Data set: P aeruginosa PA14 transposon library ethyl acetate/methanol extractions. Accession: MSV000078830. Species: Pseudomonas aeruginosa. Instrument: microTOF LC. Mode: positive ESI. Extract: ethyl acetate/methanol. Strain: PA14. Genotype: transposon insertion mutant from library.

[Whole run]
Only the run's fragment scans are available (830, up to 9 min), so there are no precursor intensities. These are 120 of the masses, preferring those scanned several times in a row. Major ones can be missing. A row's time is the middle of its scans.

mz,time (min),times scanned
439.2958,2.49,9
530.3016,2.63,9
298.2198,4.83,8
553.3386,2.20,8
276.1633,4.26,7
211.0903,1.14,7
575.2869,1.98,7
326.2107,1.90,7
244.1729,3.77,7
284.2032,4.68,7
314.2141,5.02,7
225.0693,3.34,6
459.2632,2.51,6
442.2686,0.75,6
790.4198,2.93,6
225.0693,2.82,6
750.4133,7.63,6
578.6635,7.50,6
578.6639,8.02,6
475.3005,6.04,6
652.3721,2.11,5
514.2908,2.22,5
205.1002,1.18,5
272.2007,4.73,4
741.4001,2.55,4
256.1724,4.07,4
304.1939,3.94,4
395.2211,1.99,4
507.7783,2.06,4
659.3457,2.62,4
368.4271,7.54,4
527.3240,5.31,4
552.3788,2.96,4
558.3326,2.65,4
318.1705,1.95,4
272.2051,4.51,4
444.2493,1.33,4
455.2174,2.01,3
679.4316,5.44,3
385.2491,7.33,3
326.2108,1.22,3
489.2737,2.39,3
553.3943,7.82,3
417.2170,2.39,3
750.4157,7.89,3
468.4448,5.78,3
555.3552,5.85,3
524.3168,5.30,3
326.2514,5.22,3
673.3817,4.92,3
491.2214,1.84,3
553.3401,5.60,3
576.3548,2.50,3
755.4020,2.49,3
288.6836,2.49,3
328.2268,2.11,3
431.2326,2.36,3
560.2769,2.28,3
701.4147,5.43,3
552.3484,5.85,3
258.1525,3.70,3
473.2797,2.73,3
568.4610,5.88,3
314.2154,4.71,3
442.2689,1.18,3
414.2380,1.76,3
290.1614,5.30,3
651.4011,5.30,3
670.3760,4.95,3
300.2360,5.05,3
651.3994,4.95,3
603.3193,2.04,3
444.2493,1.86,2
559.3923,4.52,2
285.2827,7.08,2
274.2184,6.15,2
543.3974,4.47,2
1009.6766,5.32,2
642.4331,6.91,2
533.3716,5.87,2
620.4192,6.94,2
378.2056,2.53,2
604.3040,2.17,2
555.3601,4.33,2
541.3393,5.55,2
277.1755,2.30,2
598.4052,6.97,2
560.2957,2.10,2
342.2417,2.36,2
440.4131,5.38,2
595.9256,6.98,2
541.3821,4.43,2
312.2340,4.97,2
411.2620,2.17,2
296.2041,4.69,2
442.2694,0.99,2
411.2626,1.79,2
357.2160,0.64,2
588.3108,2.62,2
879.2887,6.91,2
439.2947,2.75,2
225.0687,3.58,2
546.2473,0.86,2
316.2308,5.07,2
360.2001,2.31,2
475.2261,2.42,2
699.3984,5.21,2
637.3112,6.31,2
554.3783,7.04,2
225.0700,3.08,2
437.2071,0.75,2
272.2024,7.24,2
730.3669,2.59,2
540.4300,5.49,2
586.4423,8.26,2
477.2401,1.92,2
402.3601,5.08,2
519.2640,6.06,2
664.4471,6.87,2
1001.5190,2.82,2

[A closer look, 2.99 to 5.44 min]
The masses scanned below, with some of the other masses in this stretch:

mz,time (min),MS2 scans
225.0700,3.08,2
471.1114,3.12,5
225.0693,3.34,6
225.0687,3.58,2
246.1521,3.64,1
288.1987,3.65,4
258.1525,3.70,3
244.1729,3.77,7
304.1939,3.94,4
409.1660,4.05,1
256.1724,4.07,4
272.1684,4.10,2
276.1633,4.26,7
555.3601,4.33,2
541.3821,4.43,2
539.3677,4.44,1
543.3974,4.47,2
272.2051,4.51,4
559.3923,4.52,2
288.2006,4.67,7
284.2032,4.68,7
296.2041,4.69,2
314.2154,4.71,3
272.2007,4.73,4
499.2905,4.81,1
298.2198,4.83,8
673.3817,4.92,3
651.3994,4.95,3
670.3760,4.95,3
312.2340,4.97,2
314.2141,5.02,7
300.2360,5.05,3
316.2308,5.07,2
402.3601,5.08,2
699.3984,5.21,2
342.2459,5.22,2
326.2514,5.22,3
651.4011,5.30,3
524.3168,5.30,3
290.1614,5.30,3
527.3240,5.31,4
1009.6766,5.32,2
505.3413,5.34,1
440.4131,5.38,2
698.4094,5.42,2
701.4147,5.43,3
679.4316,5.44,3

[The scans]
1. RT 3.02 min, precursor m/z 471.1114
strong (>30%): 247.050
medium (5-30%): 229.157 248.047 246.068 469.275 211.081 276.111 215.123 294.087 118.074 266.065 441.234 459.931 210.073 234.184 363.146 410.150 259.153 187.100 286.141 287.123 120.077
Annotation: [2M+Na]+ of C13H8N2O2: phenazine-1-carboxylic acid, O=C(O)c1cccc2nc3ccccc3nc12. Likely class: Diazanaphthalenes. This ion alone may not settle the call.
Assigned peaks:
m/z 246.068 C15H8N3O+

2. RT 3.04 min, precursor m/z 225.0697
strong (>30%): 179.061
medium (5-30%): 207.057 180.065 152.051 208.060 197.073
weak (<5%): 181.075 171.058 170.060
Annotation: [M+H]+ of C13H8N2O2: phenazine-1-carboxylic acid, O=C(O)c1cccc2nc3ccccc3nc12. Likely class: Diazanaphthalenes.
Possible structures for C13H8N2O2 [M+H]+ (probability):
phenazine-1-carboxylic acid, O=C(O)c1cccc2nc3ccccc3nc12: 100%
other: 0%
Assigned peaks:
m/z 152.051 C11H6N+ (loss of C2H3NO2)
m/z 179.061 C12H7N2+ (loss of CH2O2)
m/z 197.073 C12H9N2O+ (loss of CO)
m/z 207.057 C13H7N2O+ (loss of H2O)

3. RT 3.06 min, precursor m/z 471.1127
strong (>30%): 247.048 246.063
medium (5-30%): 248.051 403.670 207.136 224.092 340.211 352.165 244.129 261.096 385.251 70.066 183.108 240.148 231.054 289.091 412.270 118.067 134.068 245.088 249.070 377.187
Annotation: [2M+Na]+ of C13H8N2O2: phenazine-1-carboxylic acid, O=C(O)c1cccc2nc3ccccc3nc12. Likely class: Diazanaphthalenes. This ion alone may not settle the call.
Assigned peaks:
m/z 118.067 C8H8N+

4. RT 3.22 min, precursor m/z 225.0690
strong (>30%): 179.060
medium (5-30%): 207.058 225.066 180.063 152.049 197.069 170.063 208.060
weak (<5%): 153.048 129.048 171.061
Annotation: [M+H]+ of C13H8N2O2: phenazine-1-carboxylic acid, O=C(O)c1cccc2nc3ccccc3nc12. Likely class: Diazanaphthalenes.
Possible structures for C13H8N2O2 [M+H]+ (probability):
phenazine-1-carboxylic acid, O=C(O)c1cccc2nc3ccccc3nc12: 94%
other: 6%
Assigned peaks:
m/z 152.049 C11H6N+ (loss of C2H3NO2)
m/z 179.060 C12H7N2+ (loss of CH2O2)
m/z 197.069 C12H9N2O+ (loss of CO)
m/z 225.066 C13H9N2O2+ (precursor)

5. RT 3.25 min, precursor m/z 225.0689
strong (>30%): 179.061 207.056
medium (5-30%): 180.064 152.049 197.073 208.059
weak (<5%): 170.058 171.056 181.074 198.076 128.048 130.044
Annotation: [M+H]+ of C13H8N2O2: phenazine-1-carboxylic acid, O=C(O)c1cccc2nc3ccccc3nc12. Likely class: Diazanaphthalenes.
Possible structures for C13H8N2O2 [M+H]+ (probability):
phenazine-1-carboxylic acid, O=C(O)c1cccc2nc3ccccc3nc12: 94%
other: 6%
Assigned peaks:
m/z 152.049 C11H6N+ (loss of C2H3NO2)
m/z 170.058 C11H8NO+ (loss of C2HNO)
m/z 179.061 C12H7N2+ (loss of CH2O2)
m/z 197.073 C12H9N2O+ (loss of CO)
m/z 207.056 C13H7N2O+ (loss of H2O)

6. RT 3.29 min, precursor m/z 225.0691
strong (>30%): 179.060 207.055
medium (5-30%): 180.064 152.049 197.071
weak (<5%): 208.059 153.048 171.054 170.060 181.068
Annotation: [M+H]+ of C13H8N2O2: phenazine-1-carboxylic acid, O=C(O)c1cccc2nc3ccccc3nc12. Likely class: Diazanaphthalenes.
Possible structures for C13H8N2O2 [M+H]+ (probability):
phenazine-1-carboxylic acid, O=C(O)c1cccc2nc3ccccc3nc12: 95%
other: 5%
Assigned peaks:
m/z 152.049 C11H6N+ (loss of C2H3NO2)
m/z 171.054 C10H7N2O+ (loss of C3H2O)
m/z 179.060 C12H7N2+ (loss of CH2O2)
m/z 197.071 C12H9N2O+ (loss of CO)
m/z 207.055 C13H7N2O+ (loss of H2O)

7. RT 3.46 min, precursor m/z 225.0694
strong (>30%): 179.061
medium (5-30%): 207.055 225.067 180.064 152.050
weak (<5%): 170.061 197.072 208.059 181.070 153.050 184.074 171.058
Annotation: [M+H]+ of C13H8N2O2: phenazine-1-carboxylic acid, O=C(O)c1cccc2nc3ccccc3nc12. Likely class: Diazanaphthalenes.
Possible structures for C13H8N2O2 [M+H]+ (probability):
phenazine-1-carboxylic acid, O=C(O)c1cccc2nc3ccccc3nc12: 95%
other: 5%
Assigned peaks:
m/z 152.050 C11H6N+ (loss of C2H3NO2)
m/z 170.061 C11H8NO+ (loss of C2HNO)
m/z 179.061 C12H7N2+ (loss of CH2O2)
m/z 197.072 C12H9N2O+ (loss of CO)
m/z 207.055 C13H7N2O+ (loss of H2O)
m/z 225.067 C13H9N2O2+ (precursor)

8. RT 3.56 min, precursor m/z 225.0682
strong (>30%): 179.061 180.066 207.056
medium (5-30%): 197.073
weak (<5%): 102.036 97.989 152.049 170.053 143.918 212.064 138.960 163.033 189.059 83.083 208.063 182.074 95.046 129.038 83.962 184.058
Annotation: [M+H]+ of C13H8N2O2: phenazine-1-carboxylic acid, O=C(O)c1cccc2nc3ccccc3nc12. Likely class: Diazanaphthalenes.
Possible structures for C13H8N2O2 [M+H]+ (probability):
phenazine-1-carboxylic acid, O=C(O)c1cccc2nc3ccccc3nc12: 93%
other: 7%
Assigned peaks:
m/z 152.049 C11H6N+ (loss of C2H3NO2)
m/z 179.061 C12H7N2+ (loss of CH2O2)
m/z 197.073 C12H9N2O+ (loss of CO)
m/z 207.056 C13H7N2O+ (loss of H2O)

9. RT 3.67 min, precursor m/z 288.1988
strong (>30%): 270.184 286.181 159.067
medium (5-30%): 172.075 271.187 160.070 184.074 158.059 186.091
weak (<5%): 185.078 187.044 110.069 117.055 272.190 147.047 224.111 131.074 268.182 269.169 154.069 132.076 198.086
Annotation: Ion formula C18H26NO2+; adduct and structure open. Likely class: Quinolines and derivatives.
Assigned peaks:
m/z 158.059 C10H8NO+ (loss of C8H18O)
m/z 172.075 C11H10NO+ (loss of C7H16O)
m/z 186.091 C12H12NO+ (loss of C6H14O)
m/z 270.184 C18H24NO+ (loss of H2O)

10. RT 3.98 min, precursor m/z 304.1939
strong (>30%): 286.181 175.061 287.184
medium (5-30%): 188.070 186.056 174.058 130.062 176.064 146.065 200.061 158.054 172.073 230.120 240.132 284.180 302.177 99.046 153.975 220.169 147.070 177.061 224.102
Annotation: Ion formula C18H26NO3+; adduct and structure open. Likely class: Quinolines and derivatives.
Assigned peaks:
m/z 99.046 C5H7O2+
m/z 188.070 C11H10NO2+ (loss of C7H16O)
m/z 220.169 C14H22NO+ (loss of C4H4O2)
m/z 230.120 C14H16NO2+ (loss of C4H10O)
m/z 286.181 C18H24NO2+ (loss of H2O)

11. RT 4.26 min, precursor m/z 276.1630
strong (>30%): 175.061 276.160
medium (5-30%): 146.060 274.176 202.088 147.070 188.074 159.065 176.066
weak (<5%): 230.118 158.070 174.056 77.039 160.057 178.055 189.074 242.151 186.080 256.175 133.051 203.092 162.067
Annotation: Likely formula C16H21NO3 ([M+H]+, ion C16H22NO3+). Likely class: Quinolines and derivatives.
Possible structures for C16H21NO3 [M+H]+ (probability):
CCCCCCCc1c(O)c(O)c2ccccc2[n+]1[O-] (in silico): 10%
3-hydroxy-2-(7-hydroxyheptyl)-1H-quinolin-4-one, OCCCCCCCc1nc2ccccc2c(O)c1O (in silico): 3%
other: 87%
Assigned peaks:
m/z 77.039 C6H5+ (loss of C10H17NO3)
m/z 146.060 C9H8NO+ (loss of C7H14O2)
m/z 174.056 C10H8NO2+ (loss of C6H14O)
m/z 202.088 C12H12NO2+ (loss of C4H10O)
m/z 230.118 C14H16NO2+ (loss of C2H6O)
m/z 276.160 C16H22NO3+ (precursor)

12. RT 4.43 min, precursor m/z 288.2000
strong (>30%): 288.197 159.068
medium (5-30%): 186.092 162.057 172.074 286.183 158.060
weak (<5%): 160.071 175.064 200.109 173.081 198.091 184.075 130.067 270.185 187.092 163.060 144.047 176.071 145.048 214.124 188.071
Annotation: Ion formula C18H26NO2+; adduct and structure open. Likely class: Quinolines and derivatives.
Assigned peaks:
m/z 130.067 C9H8N+ (loss of C9H18O2)
m/z 158.060 C10H8NO+ (loss of C8H18O)
m/z 172.074 C11H10NO+ (loss of C7H16O)
m/z 186.092 C12H12NO+ (loss of C6H14O)
m/z 200.109 C13H14NO+ (loss of C5H12O)
m/z 270.185 C18H24NO+ (loss of H2O)
m/z 288.197 C18H26NO2+ (precursor)

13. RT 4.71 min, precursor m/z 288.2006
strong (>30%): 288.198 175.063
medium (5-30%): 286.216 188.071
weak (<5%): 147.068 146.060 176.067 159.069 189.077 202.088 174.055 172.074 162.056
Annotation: Ion formula C18H26NO2+; adduct and structure open. Likely class: Quinolines and derivatives.
Assigned peaks:
m/z 146.060 C9H8NO+ (loss of C9H18O)
m/z 188.071 C11H10NO2+ (loss of C7H16)
m/z 288.198 C18H26NO2+ (precursor)

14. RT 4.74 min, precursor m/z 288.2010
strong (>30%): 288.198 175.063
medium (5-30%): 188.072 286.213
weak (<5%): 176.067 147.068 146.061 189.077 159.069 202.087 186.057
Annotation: Ion formula C18H26NO2+; adduct and structure open. Likely class: Quinolines and derivatives.
Assigned peaks:
m/z 146.061 C9H8NO+ (loss of C9H18O)
m/z 188.072 C11H10NO2+ (loss of C7H16)
m/z 288.198 C18H26NO2+ (precursor)

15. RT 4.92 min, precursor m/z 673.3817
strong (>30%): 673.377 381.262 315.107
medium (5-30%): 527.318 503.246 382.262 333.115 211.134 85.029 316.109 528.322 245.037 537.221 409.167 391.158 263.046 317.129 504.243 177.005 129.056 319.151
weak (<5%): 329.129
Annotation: [M+Na]+ of C32H58O13; a weak lead is Rha-Rha-C10-C10, CCCCCCCC(CC(=O)O)OC(=O)CC(CCCCCCC)OC1OC(C)C(O)C(O)C1OC1OC(C)C(O)C(O)C1O or something close to it. Likely class: Fatty Acyls.
Assigned peaks:
m/z 85.029 C4H5O2+
m/z 129.056 C6H9O3+
m/z 177.005 C5H5O7+
m/z 211.134 C12H19O3+
m/z 527.318 C26H48NaO9+ (loss of C6H10O4)
m/z 673.377 C32H58NaO13+ (precursor)

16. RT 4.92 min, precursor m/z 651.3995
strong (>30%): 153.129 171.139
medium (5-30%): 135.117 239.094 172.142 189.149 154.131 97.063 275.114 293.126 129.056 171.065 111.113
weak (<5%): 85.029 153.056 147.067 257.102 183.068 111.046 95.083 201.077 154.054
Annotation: Comes out with scan 15, and the two masses fit one molecule, C32H58O13, as [M+Na]+ there and [M+H]+ here. That would make the ion C32H59O13+.
Assigned peaks:
m/z 85.029 C4H5O2+
m/z 97.063 C6H9O+
m/z 129.056 C6H9O3+
m/z 135.117 C10H15+
m/z 153.056 C8H9O3+
m/z 153.129 C10H17O+
m/z 171.065 C8H11O4+
m/z 171.139 C10H19O2+
m/z 189.149 C10H21O3+
m/z 239.094 C12H15O5+
m/z 275.114 C12H19O7+
m/z 293.126 C12H21O8+

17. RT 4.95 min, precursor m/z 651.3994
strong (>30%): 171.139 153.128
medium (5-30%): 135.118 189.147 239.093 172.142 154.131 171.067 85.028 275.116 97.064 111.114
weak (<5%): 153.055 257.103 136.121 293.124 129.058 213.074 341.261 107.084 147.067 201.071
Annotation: Elutes with scan 15, and together they fit one molecule, C32H58O13, as [M+Na]+ there and [M+H]+ here. So this ion is probably C32H59O13+.
Assigned peaks:
m/z 85.028 C4H5O2+
m/z 97.064 C6H9O+
m/z 135.118 C10H15+
m/z 153.055 C8H9O3+
m/z 153.128 C10H17O+
m/z 171.067 C8H11O4+
m/z 171.139 C10H19O2+
m/z 189.147 C10H21O3+
m/z 239.093 C12H15O5+
m/z 257.103 C12H17O6+
m/z 275.116 C12H19O7+
m/z 293.124 C12H21O8+

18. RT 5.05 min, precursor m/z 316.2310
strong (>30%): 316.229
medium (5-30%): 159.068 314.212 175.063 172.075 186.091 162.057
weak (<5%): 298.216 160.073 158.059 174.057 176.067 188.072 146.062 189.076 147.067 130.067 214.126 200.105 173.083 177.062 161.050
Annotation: Likely formula C20H29NO2 ([M+H]+, ion C20H30NO2+). Likely class: Quinolines and derivatives.
Possible structures for C20H29NO2 [M+H]+ (probability):
1-hydroxy-2-undecylquinolin-4-one, CCCCCCCCCCCc1cc(=O)c2ccccc2n1O: 46%
3-hydroxy-2-undecyl-1H-quinolin-4-one, CCCCCCCCCCCc1[nH]c2ccccc2c(=O)c1O: 6%
2-decyl-1-hydroxy-3-methylquinolin-4-one, CCCCCCCCCCc1c(C)c(=O)c2ccccc2n1O: 4%
other: 44%
Assigned peaks:
m/z 158.059 C10H8NO+ (loss of C10H22O)
m/z 162.057 C9H8NO2+ (loss of C11H22)
m/z 172.075 C11H10NO+ (loss of C9H20O)
m/z 174.057 C10H8NO2+ (loss of C10H22)
m/z 186.091 C12H12NO+ (loss of C8H18O)
m/z 188.072 C11H10NO2+ (loss of C9H20)
m/z 200.105 C13H14NO+ (loss of C7H16O)
m/z 298.216 C20H28NO+ (loss of H2O)
m/z 316.229 C20H30NO2+ (precursor)

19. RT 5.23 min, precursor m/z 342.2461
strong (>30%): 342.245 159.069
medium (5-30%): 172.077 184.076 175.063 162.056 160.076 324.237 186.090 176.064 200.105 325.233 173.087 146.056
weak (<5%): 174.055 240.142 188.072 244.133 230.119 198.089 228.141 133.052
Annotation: Likely formula C22H31NO2 ([M+H]+, ion C22H32NO2+). Likely class: Quinolines and derivatives.
Assigned peaks:
m/z 160.076 C10H10NO+ (loss of C12H22O)
m/z 162.056 C9H8NO2+ (loss of C13H24)
m/z 172.077 C11H10NO+ (loss of C11H22O)
m/z 174.055 C10H8NO2+ (loss of C12H24)
m/z 184.076 C12H10NO+ (loss of C10H22O)
m/z 186.090 C12H12NO+ (loss of C10H20O)
m/z 188.072 C11H10NO2+ (loss of C11H22)
m/z 198.089 C13H12NO+ (loss of C9H20O)
m/z 200.105 C13H14NO+ (loss of C9H18O)
m/z 228.141 C15H18NO+ (loss of C7H14O)
m/z 230.119 C14H16NO2+ (loss of C8H16)
m/z 244.133 C15H18NO2+ (loss of C7H14)
m/z 342.245 C22H32NO2+ (precursor)

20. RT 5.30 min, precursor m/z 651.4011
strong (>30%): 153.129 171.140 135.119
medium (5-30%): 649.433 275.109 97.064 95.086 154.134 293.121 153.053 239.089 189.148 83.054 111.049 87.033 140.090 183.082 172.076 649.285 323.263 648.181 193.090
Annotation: Likely formula C32H58O13 ([M+H]+, ion C32H59O13+). Likely class: Fatty Acyls.
Possible structures for C32H58O13 [M+H]+ (probability):
Rha-Rha-C10-C10, CCCCCCCC(CC(=O)O)OC(=O)CC(CCCCCCC)OC1OC(C)C(O)C(O)C1OC1OC(C)C(O)C(O)C1O: 49%
CCCCCCCC(CC(=O)O)OC(=O)CC(CCCCCCC)OC1OC(C)C(O)C(OC2OC(C)C(O)C(O)C2O)C1O: 10%
other: 41%
Assigned peaks:
m/z 95.086 C7H11+
m/z 97.064 C6H9O+
m/z 135.119 C10H15+
m/z 153.053 C8H9O3+
m/z 153.129 C10H17O+
m/z 171.140 C10H19O2+
m/z 183.082 C13H11O+
m/z 189.148 C10H21O3+
m/z 239.089 C12H15O5+
m/z 293.121 C12H21O8+

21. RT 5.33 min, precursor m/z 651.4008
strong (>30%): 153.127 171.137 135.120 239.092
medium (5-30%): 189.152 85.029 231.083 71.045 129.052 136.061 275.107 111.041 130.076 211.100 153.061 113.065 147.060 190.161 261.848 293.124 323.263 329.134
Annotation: Likely formula C32H58O13 ([M+H]+, ion C32H59O13+). Likely class: Fatty Acyls.
Possible structures for C32H58O13 [M+H]+ (probability):
Rha-Rha-C10-C10, CCCCCCCC(CC(=O)O)OC(=O)CC(CCCCCCC)OC1OC(C)C(O)C(O)C1OC1OC(C)C(O)C(O)C1O: 50%
CCCCCCCC(CC(=O)O)OC(=O)CC(CCCCCCC)OC1OC(C)C(O)C(OC2OC(C)C(O)C(O)C2O)C1O: 8%
other: 42%
Assigned peaks:
m/z 85.029 C4H5O2+
m/z 153.127 C10H17O+
m/z 171.137 C10H19O2+
m/z 231.083 C17H11O+
m/z 239.092 C12H15O5+
m/z 275.107 C19H15O2+
m/z 293.124 C12H21O8+

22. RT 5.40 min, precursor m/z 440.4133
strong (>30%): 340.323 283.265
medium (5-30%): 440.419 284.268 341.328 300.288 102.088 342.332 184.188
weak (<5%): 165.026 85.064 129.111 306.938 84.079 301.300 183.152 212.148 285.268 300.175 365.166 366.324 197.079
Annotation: Likely formula C27H53NO3 ([M+H]+, ion C27H54NO3+). Likely class: Fatty Acyls.
Possible structures for C27H53NO3 [M+H]+ (probability):
CCCCCCCCCCCCCCCC(=O)OCCN1C(C)(C)CC(O)CC1(C)C (in silico): 21%
other: 79%
Assigned peaks:
m/z 85.064 C5H9O+
m/z 283.265 C18H35O2+ (loss of C9H19NO)
m/z 300.288 C18H38NO2+ (loss of C9H16O)
m/z 340.323 C21H42NO2+ (loss of C6H12O)

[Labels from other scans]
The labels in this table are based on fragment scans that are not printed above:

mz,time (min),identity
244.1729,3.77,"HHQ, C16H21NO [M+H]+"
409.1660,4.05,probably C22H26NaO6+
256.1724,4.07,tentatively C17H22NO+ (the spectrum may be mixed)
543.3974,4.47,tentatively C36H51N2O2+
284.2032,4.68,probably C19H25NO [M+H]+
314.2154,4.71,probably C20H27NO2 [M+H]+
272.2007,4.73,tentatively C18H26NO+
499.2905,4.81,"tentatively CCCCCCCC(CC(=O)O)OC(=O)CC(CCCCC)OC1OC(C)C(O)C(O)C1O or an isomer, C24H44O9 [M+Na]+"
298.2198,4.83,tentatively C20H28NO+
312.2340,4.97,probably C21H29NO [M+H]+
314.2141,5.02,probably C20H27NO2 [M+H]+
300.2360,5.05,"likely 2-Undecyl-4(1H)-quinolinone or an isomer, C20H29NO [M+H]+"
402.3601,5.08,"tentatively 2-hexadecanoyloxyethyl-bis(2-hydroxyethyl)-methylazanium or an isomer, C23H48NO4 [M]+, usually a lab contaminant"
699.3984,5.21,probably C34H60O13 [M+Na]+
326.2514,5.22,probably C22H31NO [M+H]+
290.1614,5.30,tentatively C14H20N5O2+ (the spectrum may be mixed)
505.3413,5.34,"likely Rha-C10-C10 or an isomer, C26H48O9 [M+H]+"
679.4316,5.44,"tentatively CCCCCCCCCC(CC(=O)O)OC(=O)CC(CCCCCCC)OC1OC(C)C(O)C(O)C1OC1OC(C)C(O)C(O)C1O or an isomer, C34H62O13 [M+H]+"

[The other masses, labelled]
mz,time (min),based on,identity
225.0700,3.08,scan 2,"phenazine-1-carboxylic acid, C13H8N2O2 [M+H]+"
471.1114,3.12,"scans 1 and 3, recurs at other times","likely phenazine-1-carboxylic acid, C13H8N2O2 [2M+Na]+ (perhaps background, or a peak's tail)"
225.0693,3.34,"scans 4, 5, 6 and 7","phenazine-1-carboxylic acid, C13H8N2O2 [M+H]+"
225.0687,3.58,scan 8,"phenazine-1-carboxylic acid, C13H8N2O2 [M+H]+"
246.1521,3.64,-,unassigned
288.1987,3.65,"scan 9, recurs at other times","C18H26NO2+ (perhaps background, or a peak's tail)"
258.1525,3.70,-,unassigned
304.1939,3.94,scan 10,C18H26NO3+
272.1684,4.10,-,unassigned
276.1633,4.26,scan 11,probably C16H21NO3 [M+H]+
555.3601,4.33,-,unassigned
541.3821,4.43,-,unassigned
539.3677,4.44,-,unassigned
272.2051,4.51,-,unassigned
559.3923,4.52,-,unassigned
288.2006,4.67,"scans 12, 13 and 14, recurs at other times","C18H26NO2+ (perhaps background, or a peak's tail)"
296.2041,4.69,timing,probably [M+H-H2O]+ of the molecule that gives 314.2154 (C20H27NO2)
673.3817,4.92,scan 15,"tentatively Rha-Rha-C10-C10 or an isomer, C32H58O13 [M+Na]+"
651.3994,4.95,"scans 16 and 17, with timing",probably [M+H]+ of the molecule that gives 673.3817 (tentatively Rha-Rha-C10-C10 or an isomer)
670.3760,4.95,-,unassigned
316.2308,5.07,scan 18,probably C20H29NO2 [M+H]+
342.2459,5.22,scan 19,probably C22H31NO2 [M+H]+
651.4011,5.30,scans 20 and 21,probably C32H58O13 [M+H]+
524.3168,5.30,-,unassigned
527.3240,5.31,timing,probably [M+Na]+ of the molecule that gives 505.3413 (likely Rha-C10-C10 or an isomer)
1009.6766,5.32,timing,probably [2M+H]+ of the molecule that gives 505.3413 (likely Rha-C10-C10 or an isomer)
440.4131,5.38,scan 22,probably C27H53NO3 [M+H]+
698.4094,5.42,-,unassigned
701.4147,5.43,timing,probably [M+Na]+ of the molecule that gives 679.4316 (C34H62O13)

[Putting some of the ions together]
- At 4.71 min, 2 masses probably come from one molecule, C20H27NO2: 314.2154 [M+H]+ and 296.2041 [M+H-H2O]+.
- At 4.92 min, 2 masses probably come from one molecule, tentatively Rha-Rha-C10-C10 or an isomer (C32H58O13): 673.3817 [M+Na]+ and 651.3994 [M+H]+.
- At 5.34 min, 3 masses probably come from one molecule, likely Rha-C10-C10 or an isomer (C26H48O9): 505.3413 [M+H]+, 527.3240 [M+Na]+ and 1009.6766 [2M+H]+.
- At 5.44 min, 2 masses probably come from one molecule, tentatively CCCCCCCCCC(CC(=O)O)OC(=O)CC(CCCCCCC)OC1OC(C)C(O)C(O)C1OC1OC(C)C(O)C(O)C1O or an isomer (C34H62O13): 679.4316 [M+H]+ and 701.4147 [M+Na]+.